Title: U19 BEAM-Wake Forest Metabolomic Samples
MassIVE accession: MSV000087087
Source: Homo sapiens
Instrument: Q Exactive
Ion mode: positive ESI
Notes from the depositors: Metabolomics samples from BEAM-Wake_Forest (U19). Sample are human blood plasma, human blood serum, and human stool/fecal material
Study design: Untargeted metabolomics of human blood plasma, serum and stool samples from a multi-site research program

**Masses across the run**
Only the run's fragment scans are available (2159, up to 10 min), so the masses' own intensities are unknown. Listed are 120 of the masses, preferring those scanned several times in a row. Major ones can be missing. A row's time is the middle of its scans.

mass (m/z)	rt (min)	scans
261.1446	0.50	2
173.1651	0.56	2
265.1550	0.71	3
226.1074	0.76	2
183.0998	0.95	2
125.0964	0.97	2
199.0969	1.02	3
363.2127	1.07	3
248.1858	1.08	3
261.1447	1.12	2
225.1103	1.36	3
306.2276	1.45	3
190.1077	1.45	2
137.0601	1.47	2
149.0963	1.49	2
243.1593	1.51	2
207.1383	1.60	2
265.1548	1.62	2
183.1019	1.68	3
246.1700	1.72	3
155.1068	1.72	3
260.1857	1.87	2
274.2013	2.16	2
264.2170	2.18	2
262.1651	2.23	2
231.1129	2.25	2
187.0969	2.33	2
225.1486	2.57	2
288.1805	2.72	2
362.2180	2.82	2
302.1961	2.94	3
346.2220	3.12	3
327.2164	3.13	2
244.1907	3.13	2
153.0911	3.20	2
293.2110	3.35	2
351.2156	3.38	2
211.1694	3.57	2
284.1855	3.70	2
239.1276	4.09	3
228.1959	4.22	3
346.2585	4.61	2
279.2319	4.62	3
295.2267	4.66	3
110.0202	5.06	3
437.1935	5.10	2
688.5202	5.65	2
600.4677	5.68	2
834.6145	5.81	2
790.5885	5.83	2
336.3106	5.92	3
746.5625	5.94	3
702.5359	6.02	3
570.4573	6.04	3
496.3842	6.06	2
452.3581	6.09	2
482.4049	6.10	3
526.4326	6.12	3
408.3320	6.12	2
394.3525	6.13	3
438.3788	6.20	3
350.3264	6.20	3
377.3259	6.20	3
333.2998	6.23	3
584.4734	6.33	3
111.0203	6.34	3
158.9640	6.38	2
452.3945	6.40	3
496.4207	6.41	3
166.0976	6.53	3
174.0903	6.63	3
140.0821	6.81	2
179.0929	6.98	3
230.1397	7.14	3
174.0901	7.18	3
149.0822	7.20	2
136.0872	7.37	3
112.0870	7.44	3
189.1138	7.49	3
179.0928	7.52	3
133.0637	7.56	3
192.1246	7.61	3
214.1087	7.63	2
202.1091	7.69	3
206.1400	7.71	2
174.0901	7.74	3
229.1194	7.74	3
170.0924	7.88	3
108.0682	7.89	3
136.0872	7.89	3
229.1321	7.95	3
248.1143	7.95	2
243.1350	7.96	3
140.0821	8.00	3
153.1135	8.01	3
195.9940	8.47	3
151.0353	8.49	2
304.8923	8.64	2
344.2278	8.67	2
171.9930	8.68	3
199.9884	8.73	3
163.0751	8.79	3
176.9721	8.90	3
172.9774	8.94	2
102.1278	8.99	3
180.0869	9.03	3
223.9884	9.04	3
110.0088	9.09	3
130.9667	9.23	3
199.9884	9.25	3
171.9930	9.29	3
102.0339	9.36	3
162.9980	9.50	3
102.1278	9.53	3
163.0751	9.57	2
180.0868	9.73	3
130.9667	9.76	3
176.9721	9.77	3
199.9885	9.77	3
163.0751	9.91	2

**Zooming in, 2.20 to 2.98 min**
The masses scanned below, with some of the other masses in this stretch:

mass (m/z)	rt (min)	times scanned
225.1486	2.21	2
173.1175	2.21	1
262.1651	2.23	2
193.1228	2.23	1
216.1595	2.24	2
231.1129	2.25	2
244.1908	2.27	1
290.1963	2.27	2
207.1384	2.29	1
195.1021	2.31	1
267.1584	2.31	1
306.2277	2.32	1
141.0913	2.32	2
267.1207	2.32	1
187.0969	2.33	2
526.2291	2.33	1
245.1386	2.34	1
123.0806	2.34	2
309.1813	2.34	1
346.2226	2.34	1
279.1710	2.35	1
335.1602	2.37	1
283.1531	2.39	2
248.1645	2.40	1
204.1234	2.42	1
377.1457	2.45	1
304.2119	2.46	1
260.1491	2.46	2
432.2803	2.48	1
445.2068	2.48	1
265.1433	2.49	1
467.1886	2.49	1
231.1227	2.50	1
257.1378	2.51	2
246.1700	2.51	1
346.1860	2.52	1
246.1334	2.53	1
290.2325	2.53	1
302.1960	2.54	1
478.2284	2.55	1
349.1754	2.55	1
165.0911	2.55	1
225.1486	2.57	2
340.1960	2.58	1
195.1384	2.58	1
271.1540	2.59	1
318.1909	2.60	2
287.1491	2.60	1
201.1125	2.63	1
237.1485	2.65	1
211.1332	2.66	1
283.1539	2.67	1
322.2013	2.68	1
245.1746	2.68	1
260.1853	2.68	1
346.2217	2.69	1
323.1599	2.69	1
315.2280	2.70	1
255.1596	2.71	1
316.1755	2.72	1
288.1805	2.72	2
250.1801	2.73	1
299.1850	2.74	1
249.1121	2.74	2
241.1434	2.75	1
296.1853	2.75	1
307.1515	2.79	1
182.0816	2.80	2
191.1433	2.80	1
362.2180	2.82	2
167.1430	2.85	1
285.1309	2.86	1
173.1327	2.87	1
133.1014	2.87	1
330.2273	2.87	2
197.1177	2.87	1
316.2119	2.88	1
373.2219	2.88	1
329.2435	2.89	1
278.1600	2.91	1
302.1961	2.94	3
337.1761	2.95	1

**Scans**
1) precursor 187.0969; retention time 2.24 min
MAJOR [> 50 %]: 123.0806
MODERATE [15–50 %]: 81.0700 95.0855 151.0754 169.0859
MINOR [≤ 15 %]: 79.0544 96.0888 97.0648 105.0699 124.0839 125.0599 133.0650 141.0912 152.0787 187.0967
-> C9H15O4+; most likely C9H14O4 as [M+H]+. No structure assigned. Estimated probability 0.83.
Assigned peaks: 79.0544 C6H7+ (loss of C3H8O4); 81.0700 C6H9+ (loss of C3H6O4); 95.0855 C7H11+ (loss of C2H4O4); 105.0699 C8H9+; 123.0806 C8H11O+ (loss of CH2O2 + H2O); 141.0912 C8H13O2+ (loss of CH2O2); 151.0754 C9H11O2+ (loss of 2 H2O); 169.0859 C9H13O3+ (loss of H2O); 187.0967 C9H15O4+ (precursor)

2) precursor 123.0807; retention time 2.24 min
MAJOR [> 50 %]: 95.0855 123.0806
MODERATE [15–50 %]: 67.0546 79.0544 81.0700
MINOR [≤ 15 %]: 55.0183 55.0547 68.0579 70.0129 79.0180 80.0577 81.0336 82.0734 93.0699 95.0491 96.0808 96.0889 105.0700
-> The ion is C8H11O+. Estimated probability 1.00.
Assigned peaks: 55.0183 C3H3O+ (loss of C5H8); 55.0547 C4H7+ (loss of C4H4O); 67.0546 C5H7+ (loss of C3H4O); 79.0180 C5H3O+ (loss of C3H8); 79.0544 C6H7+ (loss of C2H4O); 81.0700 C6H9+ (loss of C2H2O); 93.0699 C7H9+ (loss of CH2O); 95.0491 C6H7O+ (loss of C2H4); 95.0855 C7H11+ (loss of CO); 105.0700 C8H9+ (loss of H2O); 123.0806 C8H11O+ (precursor)

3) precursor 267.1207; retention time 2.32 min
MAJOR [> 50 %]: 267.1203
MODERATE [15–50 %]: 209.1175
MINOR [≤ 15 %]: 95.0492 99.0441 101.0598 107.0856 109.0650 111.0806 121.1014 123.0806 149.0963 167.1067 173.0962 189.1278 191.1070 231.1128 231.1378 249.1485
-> Low-mass fragments fit 123.0806 C8H11O+, 121.1014 C9H13+, 111.0806 C7H11O+, 109.0650 C7H9O+, 107.0856 C8H11+, 101.0598 C5H9O2+, 99.0441 C5H7O2+, 95.0492 C6H7O+.

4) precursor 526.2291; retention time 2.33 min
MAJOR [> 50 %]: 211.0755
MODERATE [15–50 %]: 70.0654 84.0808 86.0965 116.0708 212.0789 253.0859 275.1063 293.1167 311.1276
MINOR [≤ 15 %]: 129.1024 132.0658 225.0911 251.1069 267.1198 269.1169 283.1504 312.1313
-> Tentative composition C25H36NO11+. Estimated probability 0.89.
Assigned peaks: 211.0755 C14H11O2+; 225.0911 C15H13O2+; 251.1069 C17H15O2+; 253.0859 C16H13O3+; 269.1169 C17H17O3+; 275.1063 C19H15O2+

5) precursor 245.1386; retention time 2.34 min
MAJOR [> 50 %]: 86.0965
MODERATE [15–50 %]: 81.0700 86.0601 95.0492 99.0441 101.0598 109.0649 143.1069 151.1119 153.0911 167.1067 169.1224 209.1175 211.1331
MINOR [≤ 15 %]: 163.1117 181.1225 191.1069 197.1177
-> Precursor loses 2 H2O to 209.1175, 3 H2O to 191.1069, CH2O2 + H2O to 181.1225. Low-mass fragments fit 169.1224 C10H17O2+, 151.1119 C10H15O+, 143.1069 C8H15O2+, 109.0649 C7H9O+, 101.0598 C5H9O2+, 99.0441 C5H7O2+, 95.0492 C6H7O+, 86.0965 C5H12N+, 86.0601 C4H8NO+, 81.0700 C6H9+. Often a marker: 86.0965 (leucine or isoleucine immonium); isomers are possible.

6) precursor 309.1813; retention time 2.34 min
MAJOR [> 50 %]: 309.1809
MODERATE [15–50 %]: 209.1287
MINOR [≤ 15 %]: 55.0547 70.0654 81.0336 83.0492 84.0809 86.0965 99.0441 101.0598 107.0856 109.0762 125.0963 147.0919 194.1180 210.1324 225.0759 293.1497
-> Tentative formulas, best first: C16H25N2O4+, score 0.83. The first would be C16H24N2O4 as [M+H]+. Under C16H25N2O4+: assigned product ions: 293.1497 C15H21N2O4+, 209.1287 C11H17N2O2+, 194.1180 C11H16NO2+, 147.0919 C9H11N2+, 125.0963 C8H13O+, 109.0762 C6H9N2+, 107.0856 C8H11+, 101.0598 C5H9O2+, 99.0441 C5H7O2+, 86.0965 C5H12N+, 84.0809 C5H10N+, 83.0492 C5H7O+, 81.0336 C5H5O+, 70.0654 C4H8N+, 55.0547 C4H7+.

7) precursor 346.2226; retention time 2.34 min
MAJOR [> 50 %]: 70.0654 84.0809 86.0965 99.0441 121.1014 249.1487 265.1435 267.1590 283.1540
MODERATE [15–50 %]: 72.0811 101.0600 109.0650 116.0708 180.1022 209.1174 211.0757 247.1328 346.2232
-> Tentative composition C17H32NO6+. Estimated probability 0.72.
Assigned peaks: 99.0441 C5H7O2+; 101.0600 C5H9O2+; 109.0650 C7H9O+; 121.1014 C9H13+; 180.1022 C10H14NO2+; 247.1328 C15H19O3+; 249.1487 C15H21O3+; 265.1435 C15H21O4+; 267.1590 C15H23O4+; 283.1540 C15H23O5+; 346.2232 C17H32NO6+ (precursor)

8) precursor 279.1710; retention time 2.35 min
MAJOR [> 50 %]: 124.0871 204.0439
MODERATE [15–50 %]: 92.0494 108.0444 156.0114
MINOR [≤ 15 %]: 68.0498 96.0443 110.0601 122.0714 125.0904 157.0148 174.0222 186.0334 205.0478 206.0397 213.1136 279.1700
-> Tentative composition C15H23N2O3+.

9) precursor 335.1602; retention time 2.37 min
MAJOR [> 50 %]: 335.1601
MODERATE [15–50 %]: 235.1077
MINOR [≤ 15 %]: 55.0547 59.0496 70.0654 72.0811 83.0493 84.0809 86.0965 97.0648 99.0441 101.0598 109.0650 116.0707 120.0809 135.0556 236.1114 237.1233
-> Tentative formulas, best first: C17H23N2O5+, score 0.75. Under C17H23N2O5+: fragment formulas: 237.1233 C12H17N2O3+, 235.1077 C12H15N2O3+, 135.0556 C7H7N2O+, 116.0707 C5H10NO2+, 101.0598 C5H9O2+, 86.0965 C5H12N+, 84.0809 C5H10N+, 83.0493 C5H7O+, 70.0654 C4H8N+, 55.0547 C4H7+.

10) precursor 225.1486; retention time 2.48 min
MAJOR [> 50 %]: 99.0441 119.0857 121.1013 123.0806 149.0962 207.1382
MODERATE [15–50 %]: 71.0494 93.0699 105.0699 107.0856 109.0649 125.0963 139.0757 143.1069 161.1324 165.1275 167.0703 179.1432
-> C13H21O3+; most likely C13H20O3 as [M+H]+. No structure assigned. Estimated probability 0.73.
Assigned peaks: 71.0494 C4H7O+ (loss of C9H14O2); 93.0699 C7H9+ (loss of C6H12O3); 99.0441 C5H7O2+ (loss of C8H14O); 105.0699 C8H9+ (loss of C5H12O3); 107.0856 C8H11+ (loss of C5H10O3); 109.0649 C7H9O+ (loss of C6H12O2); 119.0857 C9H11+ (loss of C4H10O3); 121.1013 C9H13+ (loss of C4H8O3); 123.0806 C8H11O+ (loss of C5H10O2); 125.0963 C8H13O+ (loss of C5H8O2); 139.0757 C8H11O2+ (loss of C5H10O); 143.1069 C8H15O2+ (loss of C5H6O); 149.0962 C10H13O+ (loss of C3H8O2); 161.1324 C12H17+ (loss of CH2O2 + H2O); 165.1275 C11H17O+ (loss of C2H4O2); 167.0703 C9H11O3+ (loss of C4H10); 179.1432 C12H19O+ (loss of CH2O2); 207.1382 C13H19O2+ (loss of H2O)

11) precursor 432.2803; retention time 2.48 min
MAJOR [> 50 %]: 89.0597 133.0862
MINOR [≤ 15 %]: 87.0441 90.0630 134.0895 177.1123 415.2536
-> Likely Nonaethylene glycol, OCCOCCOCCOCCOCCOCCOCCOCCOCCO (C18H38O10, [M+NH4]+). Estimated probability 0.88.
Structure candidates for C18H38O10 [M+NH4]+, most likely first: Nonaethylene glycol, OCCOCCOCCOCCOCCOCCOCCOCCOCCO: 0.88; none of these: 0.12
Assigned peaks: 87.0441 C4H7O2+; 89.0597 C4H9O2+ (piece *CCOCCO); 133.0862 C6H13O3+ (piece *CCOCCOCCO); 177.1123 C8H17O4+ (piece *CCOCCOCCOCCO); 415.2536 C18H39O10+ (loss of NH3)

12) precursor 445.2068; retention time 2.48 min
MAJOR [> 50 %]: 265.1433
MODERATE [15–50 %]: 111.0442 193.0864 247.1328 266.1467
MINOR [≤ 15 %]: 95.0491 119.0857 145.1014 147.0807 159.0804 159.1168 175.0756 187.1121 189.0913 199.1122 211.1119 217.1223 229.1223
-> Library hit: CC(C=CC1(O)C2(C)COC1(C)CC(OC1OC(CO)C(O)C(O)C1O)C2)=CC(=O)O; C21H32O10; [M+H]+. Regioisomers cannot be ruled out by MS2.
Assigned peaks: 95.0491 C6H7O+; 111.0442 C6H7O2+; 119.0857 C9H11+; 145.1014 C11H13+; 147.0807 C10H11O+; 159.0804 C11H11O+; 159.1168 C12H15+; 175.0756 C11H11O2+; 187.1121 C13H15O+; 189.0913 C12H13O2+; 193.0864 C11H13O3+; 199.1122 C14H15O+; 211.1119 C15H15O+; 217.1223 C14H17O2+; 229.1223 C15H17O2+; 247.1328 C15H19O3+ (loss of C6H14O7); 265.1433 C15H21O4+ (loss of C6H12O6)

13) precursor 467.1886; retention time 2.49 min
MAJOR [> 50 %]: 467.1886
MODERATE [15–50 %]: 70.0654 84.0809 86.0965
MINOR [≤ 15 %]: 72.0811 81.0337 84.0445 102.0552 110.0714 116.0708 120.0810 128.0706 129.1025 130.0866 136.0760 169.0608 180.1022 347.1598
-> Comes out with scan 12, and together they fit one molecule, C21H32O10, as [M+H]+ there and [M+Na]+ here. From this scan alone: Tentative formulas, best first: C19H27N6O8+, score 0.72; C18H31N2O12+, score 0.13. The first would be C19H26N6O8 as [M+H]+. Under C19H27N6O8+: peaks explained: 180.1022 C10H14NO2+, 169.0608 C7H9N2O3+, 136.0760 C8H10NO+, 130.0866 C6H12NO2+, 129.1025 C6H13N2O+, 128.0706 C6H10NO2+, 120.0810 C8H10N+, 116.0708 C5H10NO2+, 110.0714 C5H8N3+, 102.0552 C4H8NO2+, 86.0965 C5H12N+, 84.0809 C5H10N+, 84.0445 C4H6NO+, 81.0337 C5H5O+, 72.0811 C4H10N+, 70.0654 C4H8N+.

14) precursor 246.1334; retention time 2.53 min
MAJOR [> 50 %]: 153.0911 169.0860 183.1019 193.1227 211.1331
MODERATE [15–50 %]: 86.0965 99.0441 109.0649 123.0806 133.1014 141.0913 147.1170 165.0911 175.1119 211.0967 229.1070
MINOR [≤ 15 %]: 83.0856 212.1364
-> C11H20NO5+; most likely C11H16O5 as [M+NH4]+. No structure assigned. Estimated probability 0.79.
Assigned peaks: 83.0856 C6H11+ (loss of C5H9NO5); 99.0441 C5H7O2+ (loss of C6H13NO3); 109.0649 C7H9O+ (loss of C4H11NO4); 123.0806 C8H11O+ (loss of C3H9NO4); 133.1014 C10H13+; 141.0913 C8H13O2+ (loss of C3H7NO3); 153.0911 C9H13O2+ (loss of C2H7NO3); 165.0911 C10H13O2+; 169.0860 C9H13O3+ (loss of C2H7NO2); 183.1019 C10H15O3+ (loss of CH5NO2); 211.0967 C11H15O4+ (loss of H2O + NH3); 229.1070 C11H17O5+ (loss of NH3)

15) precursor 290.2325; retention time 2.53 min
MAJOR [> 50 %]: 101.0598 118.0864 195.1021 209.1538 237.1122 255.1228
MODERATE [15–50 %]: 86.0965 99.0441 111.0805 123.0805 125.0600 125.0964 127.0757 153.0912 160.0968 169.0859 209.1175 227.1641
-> Tentative composition C15H32NO4+. A better scan would help confirm this. Estimated probability 0.73.
Assigned peaks: 99.0441 C5H7O2+; 101.0598 C5H9O2+ (loss of C10H23NO2); 111.0805 C7H11O+; 123.0805 C8H11O+; 125.0600 C7H9O2+; 125.0964 C8H13O+; 127.0757 C7H11O2+; 153.0912 C9H13O2+; 160.0968 C7H14NO3+ (loss of C8H18O); 209.1538 C13H21O2+; 227.1641 C13H23O3+

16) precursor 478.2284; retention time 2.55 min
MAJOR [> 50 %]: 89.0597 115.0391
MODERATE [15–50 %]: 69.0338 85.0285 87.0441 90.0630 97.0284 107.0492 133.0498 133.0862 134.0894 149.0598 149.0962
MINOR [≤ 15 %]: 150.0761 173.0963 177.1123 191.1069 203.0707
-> [M+NH4]+ of C21H32O11; probably CC(CCc1ccc(O)cc1)OC1OC(COC2OCC(O)(CO)C2O)C(O)C(O)C1O or a near isomer. Estimated probability 0.85.
Structure candidates for C21H32O11 [M+NH4]+, most likely first: CC(CCc1ccc(O)cc1)OC1OC(COC2OCC(O)(CO)C2O)C(O)C(O)C1O: 0.22; none of these: 0.78
Assigned peaks: 69.0338 C4H5O+; 85.0285 C4H5O2+; 87.0441 C4H7O2+; 89.0597 C4H9O2+; 97.0284 C5H5O2+; 107.0492 C7H7O+; 115.0391 C5H7O3+; 133.0498 C5H9O4+; 133.0862 C6H13O3+; 149.0598 C9H9O2+; 149.0962 C10H13O+; 150.0761 C5H12NO4+; 173.0963 C12H13O+; 177.1123 C8H17O4+; 191.1069 C12H15O2+; 203.0707 C12H11O3+

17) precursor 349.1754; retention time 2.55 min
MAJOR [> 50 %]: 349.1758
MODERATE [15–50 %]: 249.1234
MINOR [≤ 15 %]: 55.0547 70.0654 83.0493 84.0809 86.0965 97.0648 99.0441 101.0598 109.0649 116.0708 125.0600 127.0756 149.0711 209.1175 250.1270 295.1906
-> Tentative composition C18H25N2O5+. A better scan would help confirm this. Estimated probability 0.69.
Assigned peaks: 55.0547 C4H7+; 70.0654 C4H8N+; 83.0493 C5H7O+; 84.0809 C5H10N+; 86.0965 C5H12N+; 97.0648 C6H9O+; 99.0441 C5H7O2+; 101.0598 C5H9O2+; 109.0649 C7H9O+; 116.0708 C5H10NO2+; 125.0600 C7H9O2+; 127.0756 C7H11O2+; 149.0711 C8H9N2O+; 209.1175 C12H17O3+ (loss of C6H8N2O2); 249.1234 C13H17N2O3+ (loss of C5H8O2); 349.1758 C18H25N2O5+ (precursor)

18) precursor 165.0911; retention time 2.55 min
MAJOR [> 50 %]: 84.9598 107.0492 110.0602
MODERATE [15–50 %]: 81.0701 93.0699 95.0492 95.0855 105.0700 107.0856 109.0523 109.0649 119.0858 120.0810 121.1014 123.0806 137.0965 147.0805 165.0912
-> Precursor loses H2O to 147.0805, C2H2O to 123.0806, CO2 to 121.1014, CH2O2 to 119.0858. Low-mass fragments fit 137.0965 C9H13O+, 123.0806 C8H11O+, 121.1014 C9H13+, 120.0810 C8H10N+, 119.0858 C9H11+, 110.0602 C6H8NO+, 109.0649 C7H9O+, 107.0856 C8H11+, 107.0492 C7H7O+, 105.0700 C8H9+, 95.0855 C7H11+, 95.0492 C6H7O+, 93.0699 C7H9+, 81.0701 C6H9+. Often a marker: 120.0810 (phenylalanine immonium); isomers are possible.

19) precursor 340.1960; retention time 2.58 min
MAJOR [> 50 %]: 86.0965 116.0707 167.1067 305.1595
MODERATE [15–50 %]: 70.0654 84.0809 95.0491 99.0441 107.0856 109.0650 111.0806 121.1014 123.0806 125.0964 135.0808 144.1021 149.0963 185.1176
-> Tentative composition C14H30NO8+. Estimated probability 0.63.
Assigned peaks: 95.0491 C6H7O+; 99.0441 C5H7O2+; 107.0856 C8H11+; 109.0650 C7H9O+; 111.0806 C7H11O+; 121.1014 C9H13+; 123.0806 C8H11O+; 125.0964 C8H13O+; 135.0808 C9H11O+; 149.0963 C10H13O+; 167.1067 C10H15O2+; 185.1176 C10H17O3+; 305.1595 C14H25O7+ (loss of H2O + NH3)

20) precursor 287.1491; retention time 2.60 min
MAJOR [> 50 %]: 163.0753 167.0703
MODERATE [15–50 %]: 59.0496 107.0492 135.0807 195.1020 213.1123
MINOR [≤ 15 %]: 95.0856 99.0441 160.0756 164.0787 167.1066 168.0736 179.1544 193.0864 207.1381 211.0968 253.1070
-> C14H23O6+; most likely C14H22O6 as [M+H]+. No structure assigned. Estimated probability 0.85.
Structure candidates for C14H22O6 [M+H]+, most likely first: COc1cc(CCCO)cc(OC)c1OC(CO)CO: 0.13; none of these: 0.87
Assigned peaks: 59.0496 C3H7O+; 95.0856 C7H11+ (loss of C7H12O6); 99.0441 C5H7O2+ (loss of C9H16O4); 107.0492 C7H7O+ (loss of C7H16O5); 135.0807 C9H11O+ (loss of C5H12O5); 167.0703 C9H11O3+ (loss of C5H12O3); 167.1066 C10H15O2+ (loss of C4H8O4); 193.0864 C11H13O3+; 195.1020 C11H15O3+ (loss of C3H8O3); 207.1381 C13H19O2+ (loss of CH4O4); 211.0968 C11H15O4+ (loss of C3H8O2); 213.1123 C11H17O4+ (loss of C3H6O2); 253.1070 C13H17O5+

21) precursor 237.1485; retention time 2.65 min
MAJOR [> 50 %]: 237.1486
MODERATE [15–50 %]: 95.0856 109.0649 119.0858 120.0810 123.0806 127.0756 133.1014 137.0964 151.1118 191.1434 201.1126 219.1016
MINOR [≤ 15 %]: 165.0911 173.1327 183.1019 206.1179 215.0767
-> Precursor loses CH2O2 to 191.1434, CH2O2 + H2O to 173.1327. Low-mass fragments fit 173.1327 C13H17+, 151.1118 C10H15O+, 137.0964 C9H13O+, 133.1014 C10H13+, 127.0756 C7H11O2+, 123.0806 C8H11O+, 119.0858 C9H11+, 109.0649 C7H9O+, 95.0856 C7H11+.

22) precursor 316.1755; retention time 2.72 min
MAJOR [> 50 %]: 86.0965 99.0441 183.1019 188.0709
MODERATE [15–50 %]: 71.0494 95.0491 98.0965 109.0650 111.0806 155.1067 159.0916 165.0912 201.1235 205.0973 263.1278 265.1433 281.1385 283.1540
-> Tentative composition C15H26NO6+. Estimated probability 0.84.
Assigned peaks: 71.0494 C4H7O+; 95.0491 C6H7O+; 99.0441 C5H7O2+; 109.0650 C7H9O+; 111.0806 C7H11O+; 155.1067 C9H15O2+ (loss of C6H11NO4); 165.0912 C10H13O2+ (loss of C5H13NO4); 183.1019 C10H15O3+ (loss of C5H11NO3); 263.1278 C15H19O4+ (loss of 2 H2O + NH3); 281.1385 C15H21O5+ (loss of H2O + NH3)

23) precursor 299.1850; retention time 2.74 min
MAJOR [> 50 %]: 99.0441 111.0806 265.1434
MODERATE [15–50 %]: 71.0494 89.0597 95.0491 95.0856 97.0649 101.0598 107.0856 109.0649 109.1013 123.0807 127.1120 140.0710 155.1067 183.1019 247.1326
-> Low-mass fragments fit 155.1067 C9H15O2+, 127.1120 C8H15O+, 123.0807 C8H11O+, 111.0806 C7H11O+, 109.1013 C8H13+, 109.0649 C7H9O+, 107.0856 C8H11+, 101.0598 C5H9O2+, 99.0441 C5H7O2+, 97.0649 C6H9O+, 95.0856 C7H11+, 95.0491 C6H7O+, 89.0597 C4H9O2+, 71.0494 C4H7O+. Often a marker: 89.0597 (polyethylene glycol unit); isomers are possible.

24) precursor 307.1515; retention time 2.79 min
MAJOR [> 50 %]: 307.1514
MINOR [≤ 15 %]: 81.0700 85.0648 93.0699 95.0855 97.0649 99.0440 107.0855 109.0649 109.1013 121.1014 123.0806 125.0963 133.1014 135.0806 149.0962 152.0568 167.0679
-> C15H24NaO5+; most likely C15H24O5 as [M+Na]+. No structure assigned. Estimated probability 0.86.
Assigned peaks: 81.0700 C6H9+; 85.0648 C5H9O+; 93.0699 C7H9+; 95.0855 C7H11+; 97.0649 C6H9O+; 99.0440 C5H7O2+; 107.0855 C8H11+; 109.0649 C7H9O+ (loss of C8H15NaO4); 109.1013 C8H13+ (loss of C7H11NaO5); 121.1014 C9H13+ (loss of C6H11NaO5); 123.0806 C8H11O+ (loss of C7H13NaO4); 125.0963 C8H13O+ (loss of C7H11NaO4); 133.1014 C10H13+ (loss of C5H11NaO5); 135.0806 C9H11O+ (loss of C6H13NaO4); 149.0962 C10H13O+ (loss of C5H11NaO4); 167.0679 C7H12NaO3+ (loss of C8H12O2); 307.1514 C15H24NaO5+ (precursor)

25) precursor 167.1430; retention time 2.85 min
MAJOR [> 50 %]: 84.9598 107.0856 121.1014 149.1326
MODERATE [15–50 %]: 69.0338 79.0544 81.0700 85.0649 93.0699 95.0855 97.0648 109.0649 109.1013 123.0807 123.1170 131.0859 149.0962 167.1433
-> The ion is C11H19O+. Estimated probability 1.00.
Structure candidates for C11H18O [M+H]+, most likely first: 2,6,6-Trimethyl-1-cyclohexene-1-acetaldehyde, CC1=C(CC=O)C(C)(C)CCC1: 0.24; none of these: 0.76
Assigned peaks: 69.0338 C4H5O+ (loss of C7H14); 79.0544 C6H7+ (loss of C5H12O); 81.0700 C6H9+ (loss of C5H10O); 85.0649 C5H9O+ (loss of C6H10); 93.0699 C7H9+ (loss of C4H10O); 95.0855 C7H11+ (loss of C4H8O); 97.0648 C6H9O+ (loss of C5H10); 107.0856 C8H11+ (loss of C3H8O); 109.0649 C7H9O+ (loss of C4H10); 109.1013 C8H13+ (loss of C3H6O); 121.1014 C9H13+ (loss of C2H6O); 123.0807 C8H11O+ (loss of C3H8); 123.1170 C9H15+ (loss of C2H4O); 149.1326 C11H17+ (loss of H2O); 167.1433 C11H19O+ (precursor)

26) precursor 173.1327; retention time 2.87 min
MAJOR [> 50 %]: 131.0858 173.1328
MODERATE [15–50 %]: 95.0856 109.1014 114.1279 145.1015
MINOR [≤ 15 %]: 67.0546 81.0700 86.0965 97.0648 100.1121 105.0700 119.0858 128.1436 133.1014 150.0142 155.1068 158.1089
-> Precursor loses C2H4 to 145.1015, C3H6 to 131.0858, C5H8 to 105.0700, C6H6 to 95.0856. Low-mass fragments fit 145.1015 C11H13+, 133.1014 C10H13+, 131.0858 C10H11+, 119.0858 C9H11+, 105.0700 C8H9+, 95.0856 C7H11+, 81.0700 C6H9+, 67.0546 C5H7+.

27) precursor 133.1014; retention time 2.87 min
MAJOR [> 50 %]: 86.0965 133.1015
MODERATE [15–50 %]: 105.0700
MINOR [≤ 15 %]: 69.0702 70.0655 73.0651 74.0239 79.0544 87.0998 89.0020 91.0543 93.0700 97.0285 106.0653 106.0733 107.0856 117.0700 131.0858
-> Precursor loses C2H4 to 105.0700, C3H6 to 91.0543. Low-mass fragments fit 131.0858 C10H11+, 117.0700 C9H9+, 107.0856 C8H11+, 105.0700 C8H9+, 93.0700 C7H9+, 91.0543 C7H7+, 79.0544 C6H7+. Often a marker: 91.0543 (benzyl or tropylium); isomers are possible.

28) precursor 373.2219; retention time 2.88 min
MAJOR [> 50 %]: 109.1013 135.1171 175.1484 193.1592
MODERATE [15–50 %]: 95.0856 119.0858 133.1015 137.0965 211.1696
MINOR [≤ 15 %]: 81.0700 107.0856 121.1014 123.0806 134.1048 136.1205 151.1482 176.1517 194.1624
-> C19H33O7+; most likely C19H32O7 as [M+H]+. No structure assigned. Estimated probability 0.98.
Structure candidates for C19H32O7 [M+H]+, most likely first: CC1=CC(=O)CC(C)(C)C1CCC(C)OC1OC(CO)C(O)C(O)C1O: 0.12; none of these: 0.88
Assigned peaks: 81.0700 C6H9+; 95.0856 C7H11+; 107.0856 C8H11+; 109.1013 C8H13+; 119.0858 C9H11+; 121.1014 C9H13+; 123.0806 C8H11O+; 133.1015 C10H13+; 135.1171 C10H15+; 137.0965 C9H13O+; 151.1482 C11H19+; 175.1484 C13H19+ (loss of C6H14O7); 193.1592 C13H21O+ (loss of C6H12O6); 211.1696 C13H23O2+ (loss of C6H10O5)

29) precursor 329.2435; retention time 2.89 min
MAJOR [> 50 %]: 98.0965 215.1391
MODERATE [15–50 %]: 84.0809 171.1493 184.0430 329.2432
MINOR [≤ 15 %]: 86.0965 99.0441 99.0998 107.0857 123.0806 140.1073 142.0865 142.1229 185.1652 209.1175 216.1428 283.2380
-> Tentative composition C17H33N2O4+. Estimated probability 0.54.
Assigned peaks: 84.0809 C5H10N+; 86.0965 C5H12N+; 98.0965 C6H12N+; 99.0441 C5H7O2+; 107.0857 C8H11+; 123.0806 C8H11O+; 140.1073 C8H14NO+ (loss of C9H19NO3); 142.0865 C7H12NO2+ (loss of C10H21NO2); 142.1229 C8H16NO+ (loss of C9H17NO3); 171.1493 C9H19N2O+ (loss of C8H14O3); 185.1652 C10H21N2O+ (loss of C7H12O3); 215.1391 C10H19N2O3+ (loss of C7H14O); 283.2380 C16H31N2O2+ (loss of CH2O2); 329.2432 C17H33N2O4+ (precursor)

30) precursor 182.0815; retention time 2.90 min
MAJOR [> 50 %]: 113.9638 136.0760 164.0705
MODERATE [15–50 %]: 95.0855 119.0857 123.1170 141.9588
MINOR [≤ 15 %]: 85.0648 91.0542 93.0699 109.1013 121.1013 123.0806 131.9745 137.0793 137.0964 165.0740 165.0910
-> C9H12NO3+; most likely C9H11NO3 as [M+H]+. No structure assigned. Estimated probability 0.87.
Assigned peaks: 85.0648 C5H9O+ (loss of C4H3NO2); 91.0542 C7H7+ (loss of C2H5NO3); 93.0699 C7H9+ (loss of C2H3NO3); 95.0855 C7H11+ (loss of C2HNO3); 123.0806 C8H11O+ (loss of CHNO2); 136.0760 C8H10NO+ (loss of CH2O2); 164.0705 C9H10NO2+ (loss of H2O)

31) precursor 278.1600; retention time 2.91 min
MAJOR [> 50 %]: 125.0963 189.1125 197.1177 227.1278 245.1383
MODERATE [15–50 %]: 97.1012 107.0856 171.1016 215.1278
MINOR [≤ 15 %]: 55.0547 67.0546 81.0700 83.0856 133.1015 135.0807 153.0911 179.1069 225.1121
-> C12H24NO6+; most likely C12H20O6 as [M+NH4]+. No structure assigned. Estimated probability 0.70.
Assigned peaks: 55.0547 C4H7+; 67.0546 C5H7+; 81.0700 C6H9+ (loss of C6H15NO6); 83.0856 C6H11+ (loss of C6H13NO6); 97.1012 C7H13+ (loss of C5H11NO6); 107.0856 C8H11+; 125.0963 C8H13O+ (loss of C4H11NO5); 133.1015 C10H13+; 135.0807 C9H11O+; 153.0911 C9H13O2+; 171.1016 C9H15O3+ (loss of C3H9NO3); 179.1069 C11H15O2+; 189.1125 C9H17O4+ (loss of C3H7NO2); 197.1177 C11H17O3+; 215.1278 C11H19O4+ (loss of CH5NO2); 225.1121 C12H17O4+ (loss of 2 H2O + NH3)

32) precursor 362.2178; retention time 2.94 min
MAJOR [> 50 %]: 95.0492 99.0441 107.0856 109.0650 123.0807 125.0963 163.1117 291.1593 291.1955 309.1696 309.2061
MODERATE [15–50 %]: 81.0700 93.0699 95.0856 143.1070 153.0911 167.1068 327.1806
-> Tentative composition C17H32NO7+. Estimated probability 0.75.
Assigned peaks: 81.0700 C6H9+; 93.0699 C7H9+; 95.0492 C6H7O+; 95.0856 C7H11+; 99.0441 C5H7O2+; 107.0856 C8H11+; 109.0650 C7H9O+; 123.0807 C8H11O+; 125.0963 C8H13O+; 143.1070 C8H15O2+; 153.0911 C9H13O2+; 163.1117 C11H15O+; 167.1068 C10H15O2+ (loss of C7H17NO5); 291.1593 C17H23O4+; 309.1696 C17H25O5+ (loss of 2 H2O + NH3); 327.1806 C17H27O6+ (loss of H2O + NH3)

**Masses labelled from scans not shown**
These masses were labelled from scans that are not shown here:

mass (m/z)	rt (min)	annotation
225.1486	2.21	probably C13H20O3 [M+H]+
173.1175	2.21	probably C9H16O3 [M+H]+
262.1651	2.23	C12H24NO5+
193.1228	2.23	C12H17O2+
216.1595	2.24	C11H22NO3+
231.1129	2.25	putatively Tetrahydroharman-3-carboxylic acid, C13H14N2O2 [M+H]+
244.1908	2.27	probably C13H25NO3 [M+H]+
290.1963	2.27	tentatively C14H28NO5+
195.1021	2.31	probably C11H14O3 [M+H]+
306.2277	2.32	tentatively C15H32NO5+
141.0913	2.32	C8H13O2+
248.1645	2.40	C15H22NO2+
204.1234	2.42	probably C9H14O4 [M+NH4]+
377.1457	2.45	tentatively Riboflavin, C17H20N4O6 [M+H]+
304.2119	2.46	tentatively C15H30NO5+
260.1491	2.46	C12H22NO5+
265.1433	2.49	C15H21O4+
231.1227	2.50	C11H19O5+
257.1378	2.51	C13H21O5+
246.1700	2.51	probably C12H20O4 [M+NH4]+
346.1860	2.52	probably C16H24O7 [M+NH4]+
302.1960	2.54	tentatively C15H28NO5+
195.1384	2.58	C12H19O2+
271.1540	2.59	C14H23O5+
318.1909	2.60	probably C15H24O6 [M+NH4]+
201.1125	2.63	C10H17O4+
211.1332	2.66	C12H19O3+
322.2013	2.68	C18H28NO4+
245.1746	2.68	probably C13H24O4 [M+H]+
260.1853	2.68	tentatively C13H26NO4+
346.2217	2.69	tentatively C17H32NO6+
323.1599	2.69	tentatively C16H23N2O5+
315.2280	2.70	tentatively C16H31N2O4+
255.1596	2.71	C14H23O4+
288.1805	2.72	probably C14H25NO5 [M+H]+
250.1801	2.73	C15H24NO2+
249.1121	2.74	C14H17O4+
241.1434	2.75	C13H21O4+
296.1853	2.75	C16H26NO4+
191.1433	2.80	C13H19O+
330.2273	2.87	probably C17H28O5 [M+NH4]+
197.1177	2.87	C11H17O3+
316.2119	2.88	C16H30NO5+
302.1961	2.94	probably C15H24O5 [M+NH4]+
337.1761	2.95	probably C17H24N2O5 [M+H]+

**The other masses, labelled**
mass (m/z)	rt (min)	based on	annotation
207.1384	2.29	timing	probably [M+H-H2O]+ of the molecule that gives 225.1486 (C13H20O3)
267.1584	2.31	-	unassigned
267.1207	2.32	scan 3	unassigned
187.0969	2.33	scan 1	probably C9H14O4 [M+H]+
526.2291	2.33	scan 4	tentatively C25H36NO11+
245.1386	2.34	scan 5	unassigned
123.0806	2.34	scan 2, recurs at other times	C8H11O+ (perhaps background, or a peak's tail)
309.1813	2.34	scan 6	unassigned
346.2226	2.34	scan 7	tentatively C17H32NO6+
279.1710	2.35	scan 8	tentatively C15H23N2O3+
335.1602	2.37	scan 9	unassigned
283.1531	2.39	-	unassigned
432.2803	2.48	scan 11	likely Nonaethylene glycol, C18H38O10 [M+NH4]+, usually a lab contaminant
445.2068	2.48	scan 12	putatively CC(C=CC1(O)C2(C)COC1(C)CC(OC1OC(CO)C(O)C(O)C1O)C2)=CC(=O)O or an isomer, C21H32O10 [M+H]+
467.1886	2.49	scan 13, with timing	probably [M+Na]+ of the molecule that gives 445.2068 (C21H32O10)
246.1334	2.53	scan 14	probably C11H16O5 [M+NH4]+
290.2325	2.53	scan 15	tentatively C15H32NO4+
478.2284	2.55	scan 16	likely CC(CCc1ccc(O)cc1)OC1OC(COC2OCC(O)(CO)C2O)C(O)C(O)C1O or an isomer, C21H32O11 [M+NH4]+
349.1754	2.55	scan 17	tentatively C18H25N2O5+
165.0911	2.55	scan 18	unassigned
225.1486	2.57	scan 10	probably C13H20O3 [M+H]+
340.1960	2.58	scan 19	tentatively C14H30NO8+
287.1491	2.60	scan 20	probably C14H22O6 [M+H]+
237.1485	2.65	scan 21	unassigned
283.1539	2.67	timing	probably [M+H-H2O]+ of the molecule that gives 318.1909 (C15H24O6)
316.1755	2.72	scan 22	tentatively C15H26NO6+
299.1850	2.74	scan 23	unassigned
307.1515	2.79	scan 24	probably C15H24O5 [M+Na]+
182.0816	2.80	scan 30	probably C9H11NO3 [M+H]+
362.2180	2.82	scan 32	tentatively C17H32NO7+
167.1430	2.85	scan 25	C11H19O+
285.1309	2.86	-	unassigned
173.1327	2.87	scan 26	unassigned
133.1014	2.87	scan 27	unassigned
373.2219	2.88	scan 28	probably C19H32O7 [M+H]+
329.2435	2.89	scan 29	tentatively C17H33N2O4+
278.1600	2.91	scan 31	probably C12H20O6 [M+NH4]+

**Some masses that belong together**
- At 2.21 min, 2 masses probably come from one molecule, C13H20O3: 225.1486 [M+H]+ and 207.1384 [M+H-H2O]+.
- At 2.48 min, 2 masses probably come from one molecule, putatively CC(C=CC1(O)C2(C)COC1(C)CC(OC1OC(CO)C(O)C(O)C1O)C2)=CC(=O)O or an isomer (C21H32O10): 445.2068 [M+H]+ and 467.1886 [M+Na]+.
- At 2.60 min, 2 masses probably come from one molecule, C15H24O6: 318.1909 [M+NH4]+ and 283.1539 [M+H-H2O]+.